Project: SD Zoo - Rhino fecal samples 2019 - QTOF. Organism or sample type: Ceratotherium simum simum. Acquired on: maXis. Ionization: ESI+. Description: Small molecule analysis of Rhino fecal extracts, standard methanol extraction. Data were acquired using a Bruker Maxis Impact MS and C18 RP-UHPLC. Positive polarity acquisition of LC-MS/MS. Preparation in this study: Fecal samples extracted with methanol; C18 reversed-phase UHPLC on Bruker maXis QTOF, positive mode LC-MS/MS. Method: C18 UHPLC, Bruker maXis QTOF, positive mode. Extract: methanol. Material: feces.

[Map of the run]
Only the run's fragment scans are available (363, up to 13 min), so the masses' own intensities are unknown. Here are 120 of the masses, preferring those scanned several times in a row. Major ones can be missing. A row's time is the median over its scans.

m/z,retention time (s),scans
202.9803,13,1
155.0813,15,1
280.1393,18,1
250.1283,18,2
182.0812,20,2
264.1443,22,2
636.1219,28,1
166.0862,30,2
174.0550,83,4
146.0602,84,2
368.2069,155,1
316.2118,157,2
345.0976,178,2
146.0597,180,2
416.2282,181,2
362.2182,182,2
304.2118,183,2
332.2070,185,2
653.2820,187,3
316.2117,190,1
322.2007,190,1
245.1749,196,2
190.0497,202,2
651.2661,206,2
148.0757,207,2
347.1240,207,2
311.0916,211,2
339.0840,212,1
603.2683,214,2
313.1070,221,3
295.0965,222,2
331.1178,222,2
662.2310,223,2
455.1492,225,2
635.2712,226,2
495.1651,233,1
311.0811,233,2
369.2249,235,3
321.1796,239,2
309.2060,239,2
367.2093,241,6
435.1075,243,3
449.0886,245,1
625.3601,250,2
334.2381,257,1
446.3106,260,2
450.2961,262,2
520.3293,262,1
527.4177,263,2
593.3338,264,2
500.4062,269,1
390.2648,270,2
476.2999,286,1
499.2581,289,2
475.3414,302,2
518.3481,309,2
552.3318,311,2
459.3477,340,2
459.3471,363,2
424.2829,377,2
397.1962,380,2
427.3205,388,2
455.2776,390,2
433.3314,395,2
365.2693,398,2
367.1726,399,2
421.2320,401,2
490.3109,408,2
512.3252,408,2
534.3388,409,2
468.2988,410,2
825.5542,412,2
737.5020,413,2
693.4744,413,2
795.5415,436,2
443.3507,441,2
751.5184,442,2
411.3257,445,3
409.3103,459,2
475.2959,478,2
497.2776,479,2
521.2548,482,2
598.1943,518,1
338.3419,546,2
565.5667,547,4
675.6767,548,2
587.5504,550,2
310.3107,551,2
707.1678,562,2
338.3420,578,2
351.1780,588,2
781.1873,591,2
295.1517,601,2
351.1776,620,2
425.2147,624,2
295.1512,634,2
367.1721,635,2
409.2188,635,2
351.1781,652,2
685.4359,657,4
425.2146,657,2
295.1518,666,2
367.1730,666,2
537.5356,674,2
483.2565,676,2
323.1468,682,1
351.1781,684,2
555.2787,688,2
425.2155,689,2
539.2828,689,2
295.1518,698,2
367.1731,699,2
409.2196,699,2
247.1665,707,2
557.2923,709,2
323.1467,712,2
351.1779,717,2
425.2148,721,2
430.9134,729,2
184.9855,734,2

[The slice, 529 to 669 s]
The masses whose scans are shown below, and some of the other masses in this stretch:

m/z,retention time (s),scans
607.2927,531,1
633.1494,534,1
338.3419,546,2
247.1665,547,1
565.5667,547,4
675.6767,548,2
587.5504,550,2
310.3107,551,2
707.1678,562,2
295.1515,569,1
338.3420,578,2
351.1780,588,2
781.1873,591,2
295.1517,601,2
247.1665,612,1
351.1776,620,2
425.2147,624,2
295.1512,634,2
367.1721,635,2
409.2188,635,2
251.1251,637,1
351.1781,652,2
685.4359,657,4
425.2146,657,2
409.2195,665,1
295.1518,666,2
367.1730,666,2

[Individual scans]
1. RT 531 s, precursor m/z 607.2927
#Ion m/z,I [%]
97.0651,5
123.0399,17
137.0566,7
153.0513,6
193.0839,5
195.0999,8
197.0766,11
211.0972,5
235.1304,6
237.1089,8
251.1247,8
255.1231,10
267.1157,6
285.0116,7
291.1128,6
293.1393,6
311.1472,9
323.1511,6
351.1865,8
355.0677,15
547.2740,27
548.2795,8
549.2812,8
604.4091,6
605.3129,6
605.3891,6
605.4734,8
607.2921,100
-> Ion formula probably C36H39N4O5+. This scan alone may not settle the call.

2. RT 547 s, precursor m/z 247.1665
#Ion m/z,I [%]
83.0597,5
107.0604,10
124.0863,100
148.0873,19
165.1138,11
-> Ion formula probably C12H19N6+. Estimated probability 0.74.
Peak assignments: 83.0597: C4H7N2+ | 107.0604: C6H7N2+ | 124.0863: C6H10N3+ | 148.0873: C8H10N3+ loss of C4H9N3 | 165.1138: C8H13N4+ loss of C4H6N2

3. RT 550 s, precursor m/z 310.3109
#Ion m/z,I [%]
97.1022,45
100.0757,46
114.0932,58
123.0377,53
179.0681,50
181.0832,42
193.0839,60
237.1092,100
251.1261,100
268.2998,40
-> Ion formula probably C20H40NO+. This scan alone may not settle the call. Some main peaks are unassigned, so the spectrum may be mixed.

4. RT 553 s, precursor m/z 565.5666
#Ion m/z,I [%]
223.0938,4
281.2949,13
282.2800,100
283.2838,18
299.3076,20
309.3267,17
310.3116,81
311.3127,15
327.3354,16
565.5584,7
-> [M+H]+ of C36H72N2O2; probably N-[2-(hexadecanoylamino)ethyl]octadecanamide, CCCCCCCCCCCCCCCCCC(=O)NCCNC(=O)CCCCCCCCCCCCCCC or a near isomer. Estimated probability 0.72.
Peak assignments: 281.2949: C18H37N2+ | 282.2800: C18H36NO+ | 309.3267: C20H41N2+ | 310.3116: C20H40NO+

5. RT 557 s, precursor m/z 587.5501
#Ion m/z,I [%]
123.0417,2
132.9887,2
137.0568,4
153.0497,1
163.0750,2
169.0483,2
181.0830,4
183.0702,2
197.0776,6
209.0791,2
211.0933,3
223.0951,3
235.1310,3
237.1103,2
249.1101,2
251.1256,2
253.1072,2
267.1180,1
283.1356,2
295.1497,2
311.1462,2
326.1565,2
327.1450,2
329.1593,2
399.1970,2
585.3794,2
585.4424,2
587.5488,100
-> Comes out with scan 4, and together they fit one molecule, C36H72N2O2, as [M+H]+ there and [M+Na]+ here. That would make the ion C36H72N2NaO2+.

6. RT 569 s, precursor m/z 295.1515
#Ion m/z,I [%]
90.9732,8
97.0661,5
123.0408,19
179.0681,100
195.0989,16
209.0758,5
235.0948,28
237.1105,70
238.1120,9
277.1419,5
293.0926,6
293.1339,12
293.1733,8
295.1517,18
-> Ion formula probably C14H24NaO5+. Estimated probability 0.80.
Ranked candidates for C14H24O5 [M+Na]+: 1,2-bis[(4S)-2,2-dimethyl-1,3-dioxolan-4-yl]but-3-en-2-ol, C=CC(O)(CC1COC(C)(C)O1)C1COC(C)(C)O1: 0.16 | not listed: 0.84
Peak assignments: 123.0408: C5H8NaO2+ | 179.0681: C8H12NaO3+ | 195.0989: C9H16NaO3+ | 235.0948: C11H16NaO4+ loss of C3H8O | 237.1105: C11H18NaO4+ loss of C3H6O | 277.1419: C14H22NaO4+ loss of H2O | 295.1517: C14H24NaO5+ precursor

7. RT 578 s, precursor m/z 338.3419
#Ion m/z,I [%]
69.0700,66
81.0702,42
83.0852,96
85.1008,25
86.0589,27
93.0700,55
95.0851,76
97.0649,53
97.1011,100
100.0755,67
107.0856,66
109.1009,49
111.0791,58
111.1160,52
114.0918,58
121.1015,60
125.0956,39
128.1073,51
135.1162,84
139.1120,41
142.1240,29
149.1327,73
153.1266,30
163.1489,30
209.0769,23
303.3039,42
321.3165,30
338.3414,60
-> C22H44NO+; most likely C22H43NO as [M+H]+. No structure assigned. Estimated probability 0.96. Likely class: Fatty Acyls.
Peak assignments: 69.0700: C5H9+ | 81.0702: C6H9+ | 83.0852: C6H11+ | 85.1008: C6H13+ | 93.0700: C7H9+ | 95.0851: C7H11+ | 97.0649: C6H9O+ | 97.1011: C7H13+ | 100.0755: C5H10NO+ | 107.0856: C8H11+ | 109.1009: C8H13+ | 111.1160: C8H15+ | 114.0918: C6H12NO+ | 121.1015: C9H13+ | 125.0956: C8H13O+ | 128.1073: C7H14NO+ | 135.1162: C10H15+ | 139.1120: C9H15O+ | 149.1327: C11H17+ | 153.1266: C10H17O+ | 163.1489: C12H19+ | 303.3039: C22H39+ loss of H2O + NH3 | 321.3165: C22H41O+ loss of NH3 | 338.3414: C22H44NO+ precursor

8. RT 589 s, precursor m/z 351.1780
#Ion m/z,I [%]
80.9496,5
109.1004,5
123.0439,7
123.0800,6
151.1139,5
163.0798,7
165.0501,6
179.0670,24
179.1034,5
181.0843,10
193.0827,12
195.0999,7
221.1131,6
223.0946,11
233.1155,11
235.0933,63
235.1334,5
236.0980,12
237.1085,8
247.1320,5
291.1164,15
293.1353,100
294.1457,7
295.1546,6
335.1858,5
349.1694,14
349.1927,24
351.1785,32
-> C17H28NaO6+; most likely C17H28O6 as [M+Na]+. No structure assigned. Estimated probability 0.82.
Peak assignments: 109.1004: C8H13+ | 123.0439: C7H7O2+ | 123.0800: C8H11O+ | 179.0670: C8H12NaO3+ | 179.1034: C9H16NaO2+ | 181.0843: C8H14NaO3+ | 193.0827: C9H14NaO3+ | 195.0999: C9H16NaO3+ | 223.0946: C10H16NaO4+ | 233.1155: C12H18NaO3+ | 235.0933: C11H16NaO4+ | 235.1334: C14H19O3+ | 247.1320: C15H19O3+ | 293.1353: C14H22NaO5+ loss of C3H6O | 295.1546: C16H23O5+ | 351.1785: C17H28NaO6+ precursor

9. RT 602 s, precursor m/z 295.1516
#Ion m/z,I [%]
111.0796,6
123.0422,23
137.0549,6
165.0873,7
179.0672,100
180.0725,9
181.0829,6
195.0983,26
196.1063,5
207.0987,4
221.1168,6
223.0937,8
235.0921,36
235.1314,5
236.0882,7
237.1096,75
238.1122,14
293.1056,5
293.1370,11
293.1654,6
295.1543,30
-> Ion formula probably C14H24NaO5+. Estimated probability 0.80.
Ranked candidates for C14H24O5 [M+Na]+: 1,2-bis[(4S)-2,2-dimethyl-1,3-dioxolan-4-yl]but-3-en-2-ol, C=CC(O)(CC1COC(C)(C)O1)C1COC(C)(C)O1: 0.16 | not listed: 0.84
Peak assignments: 111.0796: C7H11O+ | 123.0422: C5H8NaO2+ | 179.0672: C8H12NaO3+ | 181.0829: C8H14NaO3+ | 195.0983: C9H16NaO3+ | 207.0987: C10H16NaO3+ loss of C4H8O2 | 221.1168: C13H17O3+ | 223.0937: C10H16NaO4+ loss of C4H8O | 235.1314: C12H20NaO3+ loss of C2H4O2 | 237.1096: C11H18NaO4+ loss of C3H6O | 295.1543: C14H24NaO5+ precursor

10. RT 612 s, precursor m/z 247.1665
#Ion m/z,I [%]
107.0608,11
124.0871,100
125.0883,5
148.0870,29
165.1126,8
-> Ion formula probably C12H19N6+. Estimated probability 0.74.
Peak assignments: 107.0608: C6H7N2+ | 124.0871: C6H10N3+ | 148.0870: C8H10N3+ loss of C4H9N3 | 165.1126: C8H13N4+ loss of C4H6N2

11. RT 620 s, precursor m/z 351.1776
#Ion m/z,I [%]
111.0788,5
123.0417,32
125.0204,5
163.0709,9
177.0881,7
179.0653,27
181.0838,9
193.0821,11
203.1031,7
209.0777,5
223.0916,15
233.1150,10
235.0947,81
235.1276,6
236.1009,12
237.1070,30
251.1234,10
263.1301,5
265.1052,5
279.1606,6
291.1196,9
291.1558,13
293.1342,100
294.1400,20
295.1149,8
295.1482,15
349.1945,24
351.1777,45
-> Ion formula probably C17H28NaO6+. This scan alone may not settle the call.

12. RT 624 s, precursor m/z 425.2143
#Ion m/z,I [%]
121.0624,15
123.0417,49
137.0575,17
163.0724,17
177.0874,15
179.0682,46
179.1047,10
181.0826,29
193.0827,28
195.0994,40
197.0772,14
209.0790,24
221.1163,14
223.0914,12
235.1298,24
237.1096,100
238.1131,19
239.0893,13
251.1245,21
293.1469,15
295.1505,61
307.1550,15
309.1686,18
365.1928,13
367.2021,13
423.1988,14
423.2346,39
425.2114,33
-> C20H34NaO8+; most likely C20H34O8 as [M+Na]+. No structure assigned. Estimated probability 0.89.
Peak assignments: 121.0624: C6H10NaO+ | 123.0417: C5H8NaO2+ | 137.0575: C6H10NaO2+ | 163.0724: C8H12NaO2+ | 179.0682: C8H12NaO3+ | 179.1047: C9H16NaO2+ | 181.0826: C8H14NaO3+ | 193.0827: C9H14NaO3+ | 195.0994: C9H16NaO3+ | 209.0790: C9H14NaO4+ | 221.1163: C13H17O3+ | 235.1298: C12H20NaO3+ | 237.1096: C11H18NaO4+ | 239.0893: C10H16NaO5+ | 251.1245: C12H20NaO4+ | 295.1505: C14H24NaO5+ | 307.1550: C17H23O5+ | 309.1686: C17H25O5+ | 365.1928: C18H30NaO6+ loss of C2H4O2 | 425.2114: C20H34NaO8+ precursor

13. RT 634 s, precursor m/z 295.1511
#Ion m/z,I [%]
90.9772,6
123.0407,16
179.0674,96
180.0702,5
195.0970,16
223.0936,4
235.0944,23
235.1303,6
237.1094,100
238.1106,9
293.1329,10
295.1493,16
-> Unassigned.

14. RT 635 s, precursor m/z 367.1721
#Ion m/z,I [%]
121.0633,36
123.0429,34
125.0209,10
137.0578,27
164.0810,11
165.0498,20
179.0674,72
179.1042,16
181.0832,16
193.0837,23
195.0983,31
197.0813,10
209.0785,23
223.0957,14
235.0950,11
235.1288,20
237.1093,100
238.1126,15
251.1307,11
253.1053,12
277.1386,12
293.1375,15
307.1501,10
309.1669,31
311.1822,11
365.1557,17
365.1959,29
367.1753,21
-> C17H28NaO7+; most likely C17H28O7 as [M+Na]+. No structure assigned. This scan alone may not settle the call. Estimated probability 0.78.
Peak assignments: 121.0633: C6H10NaO+ | 125.0209: C4H6NaO3+ | 137.0578: C6H10NaO2+ | 179.0674: C8H12NaO3+ | 179.1042: C9H16NaO2+ | 181.0832: C8H14NaO3+ | 193.0837: C9H14NaO3+ | 195.0983: C9H16NaO3+ | 197.0813: C10H13O4+ | 209.0785: C9H14NaO4+ | 223.0957: C12H15O4+ | 235.0950: C11H16NaO4+ | 237.1093: C11H18NaO4+ | 253.1053: C11H18NaO5+ | 293.1375: C16H21O5+ | 309.1669: C15H26NaO5+ loss of C2H2O2 | 311.1822: C15H28NaO5+ loss of C2O2 | 367.1753: C17H28NaO7+ precursor

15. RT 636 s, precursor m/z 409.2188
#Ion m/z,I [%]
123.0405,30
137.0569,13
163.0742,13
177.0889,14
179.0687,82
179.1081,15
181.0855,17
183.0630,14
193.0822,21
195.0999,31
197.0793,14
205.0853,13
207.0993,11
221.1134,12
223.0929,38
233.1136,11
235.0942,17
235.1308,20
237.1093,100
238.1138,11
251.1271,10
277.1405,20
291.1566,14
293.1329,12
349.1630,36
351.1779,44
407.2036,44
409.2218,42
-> Ion formula probably C20H34NaO7+. This spectrum alone may not be enough to confirm it. Estimated probability 0.60.
Peak assignments: 137.0569: C6H10NaO2+ | 177.0889: C9H14NaO2+ | 179.0687: C8H12NaO3+ | 181.0855: C10H13O3+ | 183.0630: C7H12NaO4+ | 195.0999: C9H16NaO3+ | 197.0793: C8H14NaO4+ | 205.0853: C12H13O3+ | 207.0993: C10H16NaO3+ | 235.0942: C11H16NaO4+ | 235.1308: C12H20NaO3+ | 237.1093: C11H18NaO4+ | 251.1271: C14H19O4+ | 277.1405: C14H22NaO4+ | 291.1566: C15H24NaO4+ | 349.1630: C17H26NaO6+ loss of C3H8O | 351.1779: C17H28NaO6+ loss of C3H6O | 409.2218: C20H34NaO7+ precursor

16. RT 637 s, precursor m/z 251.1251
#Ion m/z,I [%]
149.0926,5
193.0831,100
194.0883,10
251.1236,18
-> C12H20NaO4+; most likely C12H20O4 as [M+Na]+. No structure assigned. Estimated probability 0.73.
Peak assignments: 193.0831: C9H14NaO3+ loss of C3H6O | 251.1236: C12H20NaO4+ precursor

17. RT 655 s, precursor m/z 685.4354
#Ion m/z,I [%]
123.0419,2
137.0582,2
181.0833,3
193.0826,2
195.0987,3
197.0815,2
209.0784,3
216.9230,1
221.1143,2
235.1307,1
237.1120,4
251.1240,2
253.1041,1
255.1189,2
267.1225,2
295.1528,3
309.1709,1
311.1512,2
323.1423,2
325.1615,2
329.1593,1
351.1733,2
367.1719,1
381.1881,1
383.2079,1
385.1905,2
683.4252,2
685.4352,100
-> Ion formula probably C42H63NaO4P+. This ion alone may not settle the call.

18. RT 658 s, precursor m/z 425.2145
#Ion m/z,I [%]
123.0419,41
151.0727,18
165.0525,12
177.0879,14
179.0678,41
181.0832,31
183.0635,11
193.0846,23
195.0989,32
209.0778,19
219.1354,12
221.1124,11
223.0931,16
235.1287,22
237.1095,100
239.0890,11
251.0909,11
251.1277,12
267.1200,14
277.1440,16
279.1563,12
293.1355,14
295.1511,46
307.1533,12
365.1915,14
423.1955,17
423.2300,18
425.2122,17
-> C20H34NaO8+; most likely C20H34O8 as [M+Na]+. No structure assigned. Estimated probability 0.90.
Peak assignments: 123.0419: C5H8NaO2+ | 151.0727: C7H12NaO2+ | 165.0525: C7H10NaO3+ | 177.0879: C9H14NaO2+ | 179.0678: C8H12NaO3+ | 181.0832: C8H14NaO3+ | 183.0635: C7H12NaO4+ | 195.0989: C9H16NaO3+ | 209.0778: C9H14NaO4+ | 219.1354: C12H20NaO2+ | 223.0931: C10H16NaO4+ | 237.1095: C11H18NaO4+ | 239.0890: C10H16NaO5+ | 251.1277: C14H19O4+ | 267.1200: C12H20NaO5+ | 279.1563: C14H24NaO4+ | 293.1355: C14H22NaO5+ | 295.1511: C14H24NaO5+ | 307.1533: C17H23O5+ | 425.2122: C20H34NaO8+ precursor

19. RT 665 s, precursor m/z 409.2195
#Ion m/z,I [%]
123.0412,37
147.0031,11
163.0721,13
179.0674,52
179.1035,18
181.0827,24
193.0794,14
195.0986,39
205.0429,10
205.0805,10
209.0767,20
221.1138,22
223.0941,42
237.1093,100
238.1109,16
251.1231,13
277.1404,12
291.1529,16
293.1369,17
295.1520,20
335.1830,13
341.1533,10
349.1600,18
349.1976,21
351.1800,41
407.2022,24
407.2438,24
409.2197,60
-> Ion formula probably C20H34NaO7+. This spectrum alone may not be enough to confirm it. Estimated probability 0.71.
Peak assignments: 123.0412: C5H8NaO2+ | 163.0721: C8H12NaO2+ | 179.0674: C8H12NaO3+ | 179.1035: C9H16NaO2+ | 181.0827: C8H14NaO3+ | 195.0986: C9H16NaO3+ | 221.1138: C11H18NaO3+ | 223.0941: C10H16NaO4+ | 237.1093: C11H18NaO4+ | 277.1404: C14H22NaO4+ | 293.1369: C14H22NaO5+ | 295.1520: C14H24NaO5+ | 335.1830: C17H28NaO5+ loss of C3H6O2 | 349.1976: C18H30NaO5+ loss of C2H4O2 | 409.2197: C20H34NaO7+ precursor

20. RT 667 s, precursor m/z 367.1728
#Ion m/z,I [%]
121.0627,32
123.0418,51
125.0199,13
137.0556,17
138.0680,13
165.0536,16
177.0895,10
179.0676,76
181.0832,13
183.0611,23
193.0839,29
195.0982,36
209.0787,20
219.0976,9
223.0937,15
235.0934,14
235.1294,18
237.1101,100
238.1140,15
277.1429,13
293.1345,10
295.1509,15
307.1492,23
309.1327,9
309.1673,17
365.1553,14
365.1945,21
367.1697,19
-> C17H28NaO7+; most likely C17H28O7 as [M+Na]+. No structure assigned. This scan alone may not settle the call. Estimated probability 0.79.
Peak assignments: 121.0627: C6H10NaO+ | 123.0418: C5H8NaO2+ | 125.0199: C4H6NaO3+ | 138.0680: C8H10O2+• | 177.0895: C9H14NaO2+ | 179.0676: C8H12NaO3+ | 181.0832: C8H14NaO3+ | 193.0839: C9H14NaO3+ | 195.0982: C9H16NaO3+ | 209.0787: C9H14NaO4+ | 223.0937: C10H16NaO4+ | 235.0934: C11H16NaO4+ | 237.1101: C11H18NaO4+ | 277.1429: C16H21O4+ | 295.1509: C14H24NaO5+ loss of C3H4O2 | 309.1673: C15H26NaO5+ loss of C2H2O2 | 367.1697: C17H28NaO7+ precursor

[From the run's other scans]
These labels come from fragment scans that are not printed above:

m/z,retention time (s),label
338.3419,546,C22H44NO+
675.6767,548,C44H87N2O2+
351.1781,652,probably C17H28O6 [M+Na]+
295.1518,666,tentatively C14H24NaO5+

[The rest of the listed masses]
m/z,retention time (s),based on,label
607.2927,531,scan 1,tentatively C36H39N4O5+
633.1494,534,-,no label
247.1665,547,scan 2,tentatively C12H19N6+
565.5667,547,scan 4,"likely N-[2-(hexadecanoylamino)ethyl]octadecanamide or an isomer, C36H72N2O2 [M+H]+, usually a lab contaminant"
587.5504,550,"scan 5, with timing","probably [M+Na]+ of the molecule that gives 565.5667 (likely N-[2-(hexadecanoylamino)ethyl]octadecanamide or an isomer), usually a lab contaminant"
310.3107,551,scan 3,tentatively C20H40NO+ (the spectrum may be mixed)
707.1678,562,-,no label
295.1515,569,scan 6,tentatively C14H24NaO5+
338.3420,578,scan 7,probably C22H43NO [M+H]+
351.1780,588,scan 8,probably C17H28O6 [M+Na]+
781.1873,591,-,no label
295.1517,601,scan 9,tentatively C14H24NaO5+
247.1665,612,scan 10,tentatively C12H19N6+
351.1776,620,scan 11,tentatively C17H28NaO6+
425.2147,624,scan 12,probably C20H34O8 [M+Na]+
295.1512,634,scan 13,no label
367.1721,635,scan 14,probably C17H28O7 [M+Na]+
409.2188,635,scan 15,tentatively C20H34NaO7+
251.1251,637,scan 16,probably C12H20O4 [M+Na]+
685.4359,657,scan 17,tentatively C42H63NaO4P+
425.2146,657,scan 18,probably C20H34O8 [M+Na]+
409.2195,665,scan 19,tentatively C20H34NaO7+
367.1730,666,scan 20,probably C17H28O7 [M+Na]+

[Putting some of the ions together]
- At 547 s, 2 masses probably come from one molecule, likely N-[2-(hexadecanoylamino)ethyl]octadecanamide or an isomer (C36H72N2O2), usually a lab contaminant: 565.5667 [M+H]+ and 587.5504 [M+Na]+.